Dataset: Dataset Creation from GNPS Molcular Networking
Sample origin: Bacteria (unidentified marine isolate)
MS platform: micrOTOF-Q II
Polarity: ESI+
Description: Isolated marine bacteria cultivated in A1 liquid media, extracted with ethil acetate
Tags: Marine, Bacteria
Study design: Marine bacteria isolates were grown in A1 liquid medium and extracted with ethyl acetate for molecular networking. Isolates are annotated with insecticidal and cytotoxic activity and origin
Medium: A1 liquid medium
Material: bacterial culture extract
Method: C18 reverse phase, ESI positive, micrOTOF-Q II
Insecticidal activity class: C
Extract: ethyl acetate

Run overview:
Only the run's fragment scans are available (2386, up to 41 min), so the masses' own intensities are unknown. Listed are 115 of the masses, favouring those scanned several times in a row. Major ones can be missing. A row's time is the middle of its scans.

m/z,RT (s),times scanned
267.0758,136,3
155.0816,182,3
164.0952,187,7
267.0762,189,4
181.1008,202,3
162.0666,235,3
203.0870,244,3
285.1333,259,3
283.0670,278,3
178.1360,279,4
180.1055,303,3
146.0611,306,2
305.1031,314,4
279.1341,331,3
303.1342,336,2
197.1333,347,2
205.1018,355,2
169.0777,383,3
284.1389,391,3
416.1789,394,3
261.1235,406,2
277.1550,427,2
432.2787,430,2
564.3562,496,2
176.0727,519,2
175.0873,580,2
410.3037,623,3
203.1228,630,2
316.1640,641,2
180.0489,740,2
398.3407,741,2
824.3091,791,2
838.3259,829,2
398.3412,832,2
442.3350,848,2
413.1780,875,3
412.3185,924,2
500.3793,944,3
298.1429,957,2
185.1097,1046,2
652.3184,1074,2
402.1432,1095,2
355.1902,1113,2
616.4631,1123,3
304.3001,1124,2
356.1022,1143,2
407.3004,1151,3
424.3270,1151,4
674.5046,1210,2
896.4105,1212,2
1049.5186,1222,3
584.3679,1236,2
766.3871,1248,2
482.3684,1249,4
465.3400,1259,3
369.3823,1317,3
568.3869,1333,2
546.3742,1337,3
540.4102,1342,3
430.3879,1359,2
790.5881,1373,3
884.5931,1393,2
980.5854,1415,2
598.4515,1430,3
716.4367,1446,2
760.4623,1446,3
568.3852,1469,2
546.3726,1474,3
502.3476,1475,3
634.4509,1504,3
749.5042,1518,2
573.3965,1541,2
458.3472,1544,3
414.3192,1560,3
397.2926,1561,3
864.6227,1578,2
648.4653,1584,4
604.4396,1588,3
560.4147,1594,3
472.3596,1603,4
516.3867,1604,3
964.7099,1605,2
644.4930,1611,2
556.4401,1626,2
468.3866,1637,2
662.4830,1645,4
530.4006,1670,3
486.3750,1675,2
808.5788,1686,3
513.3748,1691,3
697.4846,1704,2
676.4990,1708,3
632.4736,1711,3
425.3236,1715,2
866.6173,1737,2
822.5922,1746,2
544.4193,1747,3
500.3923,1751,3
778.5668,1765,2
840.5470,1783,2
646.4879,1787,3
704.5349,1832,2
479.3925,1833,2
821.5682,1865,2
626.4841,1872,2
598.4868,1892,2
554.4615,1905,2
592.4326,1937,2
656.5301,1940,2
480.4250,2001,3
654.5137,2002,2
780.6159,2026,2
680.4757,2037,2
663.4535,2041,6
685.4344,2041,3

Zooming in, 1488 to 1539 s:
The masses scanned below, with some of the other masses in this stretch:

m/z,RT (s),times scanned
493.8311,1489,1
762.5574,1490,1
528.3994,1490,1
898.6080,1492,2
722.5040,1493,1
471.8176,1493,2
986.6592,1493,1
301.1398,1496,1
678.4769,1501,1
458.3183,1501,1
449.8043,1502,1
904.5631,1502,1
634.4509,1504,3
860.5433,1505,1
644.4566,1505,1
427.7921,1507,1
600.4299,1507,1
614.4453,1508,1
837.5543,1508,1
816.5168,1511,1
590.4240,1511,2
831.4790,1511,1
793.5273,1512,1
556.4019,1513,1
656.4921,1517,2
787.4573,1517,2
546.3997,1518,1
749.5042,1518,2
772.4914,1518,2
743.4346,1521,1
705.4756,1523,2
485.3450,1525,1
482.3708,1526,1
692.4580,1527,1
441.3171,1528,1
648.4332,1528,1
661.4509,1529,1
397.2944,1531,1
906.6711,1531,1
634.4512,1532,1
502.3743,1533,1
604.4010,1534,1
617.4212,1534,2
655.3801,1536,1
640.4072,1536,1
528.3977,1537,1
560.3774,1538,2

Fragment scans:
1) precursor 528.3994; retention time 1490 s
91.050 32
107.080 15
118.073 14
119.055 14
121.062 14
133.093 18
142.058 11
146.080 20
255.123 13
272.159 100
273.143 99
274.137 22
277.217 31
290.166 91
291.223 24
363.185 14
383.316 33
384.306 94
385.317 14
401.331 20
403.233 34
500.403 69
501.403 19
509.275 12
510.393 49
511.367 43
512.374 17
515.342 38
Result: Ion formula probably C28H54N3O6+.
Peak formulas, by exact mass: m/z 91.050 C2H7N2O2+; m/z 107.080 C3H11N2O2+; m/z 121.062 C3H9N2O3+; m/z 146.080 C6H12NO3+; m/z 255.123 C13H19O5+; m/z 272.159 C12H22N3O4+; m/z 273.143 C12H21N2O5+; m/z 274.137 C11H20N3O5+; m/z 277.217 C18H29O2+; m/z 291.223 C14H31N2O4+; m/z 383.316 C23H43O4+; m/z 384.306 C22H42NO4+; m/z 401.331 C22H45N2O4+; m/z 500.403 C27H54N3O5+; m/z 510.393 C28H52N3O5+; m/z 511.367 C28H51N2O6+
Chance of each structure for C28H53N3O6 [M+H]+: CCCCCCCCCCCCCCCC(=O)NC(CCC(=O)NCCCCC(NC)C(=O)O)C(=O)O, p=20%; CCCCCCCCCCCCCCCC(=O)NC(CCC(=O)NCCCCC(N)C(=O)OC)C(=O)O, p=8%; none of these, p=72%

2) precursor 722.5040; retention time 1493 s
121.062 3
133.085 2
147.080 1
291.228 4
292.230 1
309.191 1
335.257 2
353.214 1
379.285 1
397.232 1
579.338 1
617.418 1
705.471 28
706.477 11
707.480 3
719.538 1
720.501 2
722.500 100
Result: Ion formula probably C37H72NO12+.
Peak formulas, by exact mass: m/z 133.085 C6H13O3+; m/z 291.228 C19H31O2+; m/z 309.191 C14H29O7+; m/z 335.257 C21H35O3+; m/z 579.338 C28H51O12+; m/z 705.471 C37H69O12+; m/z 722.500 C37H72NO12+ precursor

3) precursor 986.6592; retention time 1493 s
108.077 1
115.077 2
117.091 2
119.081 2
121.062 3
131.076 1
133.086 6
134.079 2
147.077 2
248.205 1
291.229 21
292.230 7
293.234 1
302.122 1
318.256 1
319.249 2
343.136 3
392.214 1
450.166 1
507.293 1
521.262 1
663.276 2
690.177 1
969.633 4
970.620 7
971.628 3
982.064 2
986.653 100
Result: Mass differences fit NH3 to 969.633. Fragments with one fitting formula: 134.079 C5H12NO3+.

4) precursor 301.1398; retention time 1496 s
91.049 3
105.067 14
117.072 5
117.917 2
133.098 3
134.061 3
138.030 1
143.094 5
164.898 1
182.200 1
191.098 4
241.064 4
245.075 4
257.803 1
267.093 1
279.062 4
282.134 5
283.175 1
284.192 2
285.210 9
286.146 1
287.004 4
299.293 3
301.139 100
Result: Ion formula C16H22NaO4+; adduct and structure open. Another ion of the same compound would help confirm this.

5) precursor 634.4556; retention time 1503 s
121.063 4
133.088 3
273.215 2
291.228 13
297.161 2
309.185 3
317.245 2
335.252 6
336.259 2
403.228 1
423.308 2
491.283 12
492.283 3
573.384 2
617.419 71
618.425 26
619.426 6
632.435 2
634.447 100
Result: Ion formula C33H64NO10+; adduct and structure open.
Peak formulas, by exact mass: m/z 121.063 C8H9O+; m/z 291.228 C19H31O2+; m/z 309.185 C21H25O2+; m/z 491.283 C24H43O10+; m/z 492.283 C23H42NO10+; m/z 617.419 C33H61O10+; m/z 634.447 C33H64NO10+ precursor

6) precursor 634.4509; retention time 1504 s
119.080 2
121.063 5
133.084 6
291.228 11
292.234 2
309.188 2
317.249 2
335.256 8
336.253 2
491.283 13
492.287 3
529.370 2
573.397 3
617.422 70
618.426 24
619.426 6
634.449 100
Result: [M+NH4]+ of C33H60O10; best candidate, uncertain: Nonoxynol-9, CCCCCCCCCc1ccc(OCCOCCOCCOCCOCCOCCOCCOCCOCCO)cc1.
Peak formulas, by exact mass: m/z 121.063 C8H9O+; m/z 133.084 C6H13O3+; m/z 291.228 C19H31O2+; m/z 335.256 C21H35O3+; m/z 491.283 C24H43O10+; m/z 573.397 C31H57O9+; m/z 617.422 C33H61O10+
Chance of each structure for C33H60O10 [M+NH4]+: Nonoxynol-9, CCCCCCCCCc1ccc(OCCOCCOCCOCCOCCOCCOCCOCCOCCO)cc1, p=53%; CCC(C)CCC(CC)c1ccc(OCCOCCOCCOCCOCCOCCOCCOCCOCCO)cc1, p=8%; CCC(C)CC(C)(CC)c1ccc(OCCOCCOCCOCCOCCOCCOCCOCCOCCO)cc1, p=7%; CCCCCCC(C)(C)c1ccc(OCCOCCOCCOCCOCCOCCOCCOCCOCCO)cc1, p=3%; none of these, p=29%

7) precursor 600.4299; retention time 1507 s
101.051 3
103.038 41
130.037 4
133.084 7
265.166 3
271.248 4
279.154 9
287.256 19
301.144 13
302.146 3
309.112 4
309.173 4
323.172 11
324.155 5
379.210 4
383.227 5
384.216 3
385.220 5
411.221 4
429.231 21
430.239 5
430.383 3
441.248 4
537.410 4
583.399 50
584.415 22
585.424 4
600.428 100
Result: Mass differences fit NH3 to 583.399. Fragments with one fitting formula: 103.038 C4H7O3+.

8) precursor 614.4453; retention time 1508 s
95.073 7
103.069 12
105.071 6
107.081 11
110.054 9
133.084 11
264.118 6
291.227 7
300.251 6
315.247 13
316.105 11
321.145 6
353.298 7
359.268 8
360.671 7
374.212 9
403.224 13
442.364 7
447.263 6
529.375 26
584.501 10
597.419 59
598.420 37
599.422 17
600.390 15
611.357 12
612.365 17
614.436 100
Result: Mass differences fit NH3 to 597.419.

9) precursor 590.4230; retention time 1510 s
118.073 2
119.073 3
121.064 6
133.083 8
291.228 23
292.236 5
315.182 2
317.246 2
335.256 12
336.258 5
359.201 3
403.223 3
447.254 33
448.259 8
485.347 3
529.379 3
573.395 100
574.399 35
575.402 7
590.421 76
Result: Ion formula probably C31H60NO9+.
Peak formulas, by exact mass: m/z 121.064 C8H9O+; m/z 291.228 C19H31O2+; m/z 447.254 C22H39O9+; m/z 573.395 C31H57O9+; m/z 590.421 C31H60NO9+ precursor

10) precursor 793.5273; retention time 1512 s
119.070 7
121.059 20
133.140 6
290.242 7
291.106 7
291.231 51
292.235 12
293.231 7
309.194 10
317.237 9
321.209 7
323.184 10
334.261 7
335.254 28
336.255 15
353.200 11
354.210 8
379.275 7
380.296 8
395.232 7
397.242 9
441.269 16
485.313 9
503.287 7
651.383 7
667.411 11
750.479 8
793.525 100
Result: Ion formula probably C41H77O14+. Another ion of the same compound would help confirm this.
Peak formulas, by exact mass: m/z 119.070 C5H11O3+; m/z 291.106 C12H19O8+; m/z 291.231 C19H31O2+; m/z 293.231 C15H33O5+; m/z 323.184 C18H27O5+; m/z 335.254 C21H35O3+; m/z 395.232 C29H31O+; m/z 397.242 C18H37O9+; m/z 441.269 C20H41O10+; m/z 485.313 C26H45O8+; m/z 503.287 C25H43O10+; m/z 793.525 C41H77O14+ precursor

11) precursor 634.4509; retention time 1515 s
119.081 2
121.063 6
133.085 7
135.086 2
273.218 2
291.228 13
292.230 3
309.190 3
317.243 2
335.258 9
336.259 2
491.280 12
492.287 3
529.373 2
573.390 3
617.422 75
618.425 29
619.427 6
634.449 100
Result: Ion formula C33H64NO10+; adduct and structure open.
Peak formulas, by exact mass: m/z 121.063 C8H9O+; m/z 133.085 C6H13O3+; m/z 291.228 C19H31O2+; m/z 335.258 C21H35O3+; m/z 491.280 C24H43O10+; m/z 617.422 C33H61O10+; m/z 634.449 C33H64NO10+ precursor

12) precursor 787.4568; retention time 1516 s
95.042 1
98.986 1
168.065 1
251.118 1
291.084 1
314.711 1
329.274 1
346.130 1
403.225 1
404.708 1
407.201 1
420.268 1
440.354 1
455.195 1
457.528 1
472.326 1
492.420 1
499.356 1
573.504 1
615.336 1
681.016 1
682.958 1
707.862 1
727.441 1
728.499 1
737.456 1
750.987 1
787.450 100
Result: Ion formula probably C39H72KO13+. Another ion of the same compound would help confirm this.

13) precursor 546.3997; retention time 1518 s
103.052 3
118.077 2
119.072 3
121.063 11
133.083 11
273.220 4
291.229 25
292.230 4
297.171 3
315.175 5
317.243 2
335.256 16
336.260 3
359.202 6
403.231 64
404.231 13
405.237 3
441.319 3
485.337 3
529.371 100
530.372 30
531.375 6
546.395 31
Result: Likely formula C29H52O8 ([M+NH4]+, ion C29H56NO8+).
Peak formulas, by exact mass: m/z 121.063 C8H9O+; m/z 273.220 C19H29O+; m/z 291.229 C19H31O2+; m/z 359.202 C18H31O7+; m/z 403.231 C20H35O8+; m/z 529.371 C29H53O8+; m/z 546.395 C29H56NO8+ precursor
Chance of each structure for C29H52O8 [M+NH4]+: CCCCCCC(C)(C)c1ccc(OCCOCCOCCOCCOCCOCCOCCO)cc1, p=8%; CCCCCCCCCc1ccc(OCCOCCOCCOCCOCCOCCOCCO)cc1, p=5%; none of these, p=87%

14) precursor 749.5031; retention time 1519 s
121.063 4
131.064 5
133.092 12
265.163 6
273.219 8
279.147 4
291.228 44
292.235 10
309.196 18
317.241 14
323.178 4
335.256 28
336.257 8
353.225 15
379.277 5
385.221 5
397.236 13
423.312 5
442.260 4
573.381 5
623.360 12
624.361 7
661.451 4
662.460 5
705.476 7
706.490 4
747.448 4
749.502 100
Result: Ion formula probably C39H73O13+. This scan alone may not settle the call.
Peak formulas, by exact mass: m/z 121.063 C8H9O+; m/z 265.163 C12H25O6+; m/z 273.219 C19H29O+; m/z 291.228 C19H31O2+; m/z 323.178 C25H23+; m/z 335.256 C21H35O3+; m/z 353.225 C27H29+; m/z 385.221 C20H33O7+; m/z 397.236 C25H33O4+; m/z 423.312 C25H43O5+; m/z 573.381 C27H57O12+; m/z 623.360 C30H55O13+; m/z 661.451 C35H65O11+; m/z 705.476 C37H69O12+; m/z 749.502 C39H73O13+ precursor

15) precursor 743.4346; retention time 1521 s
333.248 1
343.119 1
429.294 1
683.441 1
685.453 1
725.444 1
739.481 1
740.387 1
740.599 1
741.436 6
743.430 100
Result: Ion formula probably C37H68KO12+. Another ion of the same compound would help confirm this.

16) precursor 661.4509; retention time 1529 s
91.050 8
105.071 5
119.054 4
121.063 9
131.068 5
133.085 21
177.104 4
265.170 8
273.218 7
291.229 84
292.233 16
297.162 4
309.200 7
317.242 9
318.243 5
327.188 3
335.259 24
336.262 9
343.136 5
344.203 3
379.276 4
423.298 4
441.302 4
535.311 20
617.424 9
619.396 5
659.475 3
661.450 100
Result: Ion formula probably C35H65O11+.
Peak formulas, by exact mass: m/z 105.071 C8H9+; m/z 121.063 C8H9O+; m/z 131.068 C6H11O3+; m/z 133.085 C6H13O3+; m/z 273.218 C19H29O+; m/z 291.229 C19H31O2+; m/z 297.162 C23H21+; m/z 335.259 C21H35O3+; m/z 343.136 C16H23O8+; m/z 423.298 C21H43O8+; m/z 441.302 C21H45O9+; m/z 535.311 C26H47O11+; m/z 617.424 C33H61O10+; m/z 619.396 C32H59O11+; m/z 661.450 C35H65O11+ precursor
Chance of each structure for C35H64O11 [M+H]+: CCCCCCCCCc1ccc(OCCOCCOCCOCCOCCOCCOCCOCCOCCOCCO)cc1, p=37%; CCCCCCCCCc1ccccc1OCCOCCOCCOCCOCCOCCOCCOCCOCCOCCO, p=4%; none of these, p=59%

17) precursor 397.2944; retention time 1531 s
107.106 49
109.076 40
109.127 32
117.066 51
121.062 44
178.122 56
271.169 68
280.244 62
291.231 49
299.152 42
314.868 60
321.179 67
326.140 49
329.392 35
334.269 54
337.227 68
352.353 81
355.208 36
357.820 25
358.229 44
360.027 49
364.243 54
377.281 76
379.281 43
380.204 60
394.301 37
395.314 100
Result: Mass differences fit H2O to 379.281. Fragments with one fitting formula: 109.076 C6H9N2+.

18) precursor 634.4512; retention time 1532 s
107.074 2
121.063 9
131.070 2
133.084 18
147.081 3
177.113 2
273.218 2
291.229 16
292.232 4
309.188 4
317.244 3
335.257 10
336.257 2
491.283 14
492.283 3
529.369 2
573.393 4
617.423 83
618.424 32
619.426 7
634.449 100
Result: Ion formula C33H64NO10+; adduct and structure open.
Peak formulas, by exact mass: m/z 121.063 C8H9O+; m/z 133.084 C6H13O3+; m/z 291.229 C19H31O2+; m/z 309.188 C14H29O7+; m/z 335.257 C21H35O3+; m/z 491.283 C24H43O10+; m/z 573.393 C31H57O9+; m/z 617.423 C33H61O10+; m/z 634.449 C33H64NO10+ precursor

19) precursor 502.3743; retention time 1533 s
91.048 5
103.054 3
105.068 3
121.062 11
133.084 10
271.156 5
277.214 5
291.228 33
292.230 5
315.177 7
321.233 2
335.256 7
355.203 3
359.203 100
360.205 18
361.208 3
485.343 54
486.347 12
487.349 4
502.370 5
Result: Likely formula C27H48O7 ([M+NH4]+, ion C27H52NO7+).
Peak formulas, by exact mass: m/z 315.177 C16H27O6+; m/z 359.203 C18H31O7+; m/z 485.343 C27H49O7+; m/z 502.370 C27H52NO7+ precursor
Chance of each structure for C27H48O7 [M+NH4]+: CCCCCCC(C)(C)c1ccc(OCCOCCOCCOCCOCCOCCO)cc1, p=16%; CCCCCCCCCc1ccc(OCCOCCOCCOCCOCCOCCO)cc1, p=4%; none of these, p=80%

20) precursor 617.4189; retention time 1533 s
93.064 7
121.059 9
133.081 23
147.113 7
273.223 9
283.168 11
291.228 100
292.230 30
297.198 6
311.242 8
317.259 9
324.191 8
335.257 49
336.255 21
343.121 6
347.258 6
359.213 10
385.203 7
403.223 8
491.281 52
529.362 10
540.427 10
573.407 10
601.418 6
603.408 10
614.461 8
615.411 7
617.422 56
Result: Likely formula C33H60O10 ([M+H]+, ion C33H61O10+). This scan alone may not settle the call.
Peak formulas, by exact mass: m/z 273.223 C19H29O+; m/z 283.168 C19H23O2+; m/z 291.228 C19H31O2+; m/z 335.257 C21H35O3+; m/z 385.203 C16H33O10+; m/z 491.281 C24H43O10+; m/z 603.408 C32H59O10+; m/z 617.422 C33H61O10+ precursor
Chance of each structure for C33H60O10 [M+H]+: Nonoxynol-9, CCCCCCCCCc1ccc(OCCOCCOCCOCCOCCOCCOCCOCCOCCO)cc1, p=19%; CCC(C)CC(C)(CC)c1ccc(OCCOCCOCCOCCOCCOCCOCCOCCOCCO)cc1, p=4%; CCCCCCCCCc1ccccc1OCCOCCOCCOCCOCCOCCOCCOCCOCCO, p=4%; CCC(C)CCC(CC)c1ccc(OCCOCCOCCOCCOCCOCCOCCOCCOCCO)cc1, p=3%; CCCCCCC(C)(C)c1ccc(OCCOCCOCCOCCOCCOCCOCCOCCOCCO)cc1, p=3%; none of these, p=67%

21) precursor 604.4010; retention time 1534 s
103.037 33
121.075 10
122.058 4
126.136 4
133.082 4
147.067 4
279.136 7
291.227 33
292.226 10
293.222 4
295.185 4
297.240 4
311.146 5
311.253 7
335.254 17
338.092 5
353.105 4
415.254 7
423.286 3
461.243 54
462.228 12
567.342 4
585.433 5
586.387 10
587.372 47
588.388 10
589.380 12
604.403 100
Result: Mass differences fit NH3 to 587.372, H2O to 586.387. Fragments with one fitting formula: 103.037 C4H7O3+.

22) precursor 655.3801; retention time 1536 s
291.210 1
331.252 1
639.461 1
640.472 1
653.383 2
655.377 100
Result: Appears at about the same time as scan 20, and the two masses fit one molecule, C33H60O10, as [M+H]+ there and [M+K]+ here. So this ion is probably C33H60KO10+.

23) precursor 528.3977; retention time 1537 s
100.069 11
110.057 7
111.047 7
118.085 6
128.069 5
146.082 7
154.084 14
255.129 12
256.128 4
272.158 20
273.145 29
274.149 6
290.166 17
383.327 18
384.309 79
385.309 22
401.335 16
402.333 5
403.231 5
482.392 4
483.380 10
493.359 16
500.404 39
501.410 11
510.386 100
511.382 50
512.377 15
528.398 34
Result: Likely formula C28H53N3O6 ([M+H]+, ion C28H54N3O6+).
Peak formulas, by exact mass: m/z 118.085 C5H12NO2+; m/z 128.069 C6H10NO2+; m/z 146.082 C6H12NO3+; m/z 154.084 C8H12NO2+; m/z 256.128 C11H18N3O4+; m/z 272.158 C12H22N3O4+; m/z 384.309 C22H42NO4+; m/z 482.392 C27H52N3O4+; m/z 483.380 C27H51N2O5+; m/z 493.359 C28H49N2O5+; m/z 500.404 C27H54N3O5+; m/z 510.386 C28H52N3O5+; m/z 528.398 C28H54N3O6+ precursor

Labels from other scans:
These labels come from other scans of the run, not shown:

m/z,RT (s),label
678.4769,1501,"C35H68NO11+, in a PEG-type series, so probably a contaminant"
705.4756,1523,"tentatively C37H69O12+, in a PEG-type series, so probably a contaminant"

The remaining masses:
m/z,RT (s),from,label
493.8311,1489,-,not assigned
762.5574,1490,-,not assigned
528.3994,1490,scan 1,tentatively C28H54N3O6+
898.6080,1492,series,"likely a PEG-type polymer or detergent, one of a series with steps of C2H4O"
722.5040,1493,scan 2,"tentatively C37H72NO12+, in a PEG-type series, so probably a contaminant"
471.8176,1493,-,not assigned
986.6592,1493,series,"likely a PEG-type polymer or detergent, one of a series with steps of C2H4O"
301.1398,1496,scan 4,probably C16H22NaO4+
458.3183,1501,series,"likely a PEG-type polymer or detergent, one of a series with steps of C2H4O"
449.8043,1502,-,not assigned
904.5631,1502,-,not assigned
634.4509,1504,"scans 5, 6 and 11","tentatively Nonoxynol-9, C33H60O10 [M+NH4]+, usually a lab contaminant"
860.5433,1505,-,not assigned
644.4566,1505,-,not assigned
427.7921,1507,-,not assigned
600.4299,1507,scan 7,not assigned
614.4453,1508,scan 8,not assigned
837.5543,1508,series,"likely a PEG-type polymer or detergent, one of a series with steps of C2H4O"
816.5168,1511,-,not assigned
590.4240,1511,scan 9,"tentatively C31H60NO9+, in a PEG-type series, so probably a contaminant"
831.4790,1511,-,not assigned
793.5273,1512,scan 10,"tentatively C41H77O14+, in a PEG-type series, so probably a contaminant"
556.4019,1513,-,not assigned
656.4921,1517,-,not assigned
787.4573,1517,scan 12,tentatively C39H72KO13+
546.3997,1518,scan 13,"probably C29H52O8 [M+NH4]+, in a PEG-type series, so probably a contaminant"
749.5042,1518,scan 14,"tentatively C39H73O13+, in a PEG-type series, so probably a contaminant"
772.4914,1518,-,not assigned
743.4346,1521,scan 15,tentatively C37H68KO12+
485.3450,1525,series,"likely a PEG-type polymer or detergent, one of a series with steps of C2H4O"
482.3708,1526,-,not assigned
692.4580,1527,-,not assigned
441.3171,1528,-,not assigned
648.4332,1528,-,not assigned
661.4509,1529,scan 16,"tentatively C35H65O11+, in a PEG-type series, so probably a contaminant"
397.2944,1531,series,"likely a PEG-type polymer or detergent, one of a series with steps of C2H4O"
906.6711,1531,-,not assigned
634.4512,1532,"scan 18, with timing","probably [M+NH4]+ of the molecule that gives 617.4212 (C33H60O10), in a PEG-type series, so probably a contaminant"
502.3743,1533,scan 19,probably C27H48O7 [M+NH4]+
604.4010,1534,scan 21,not assigned
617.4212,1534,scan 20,"probably C33H60O10 [M+H]+, in a PEG-type series, so probably a contaminant"
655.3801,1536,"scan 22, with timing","probably [M+K]+ of the molecule that gives 617.4212 (C33H60O10), in a PEG-type series, so probably a contaminant"
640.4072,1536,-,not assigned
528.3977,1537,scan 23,probably C28H53N3O6 [M+H]+
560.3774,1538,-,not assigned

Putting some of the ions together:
- At 1534 s, 3 masses probably come from one molecule, C33H60O10, in a PEG-type series, so probably a contaminant: 617.4212 [M+H]+, 634.4512 [M+NH4]+ and 655.3801 [M+K]+.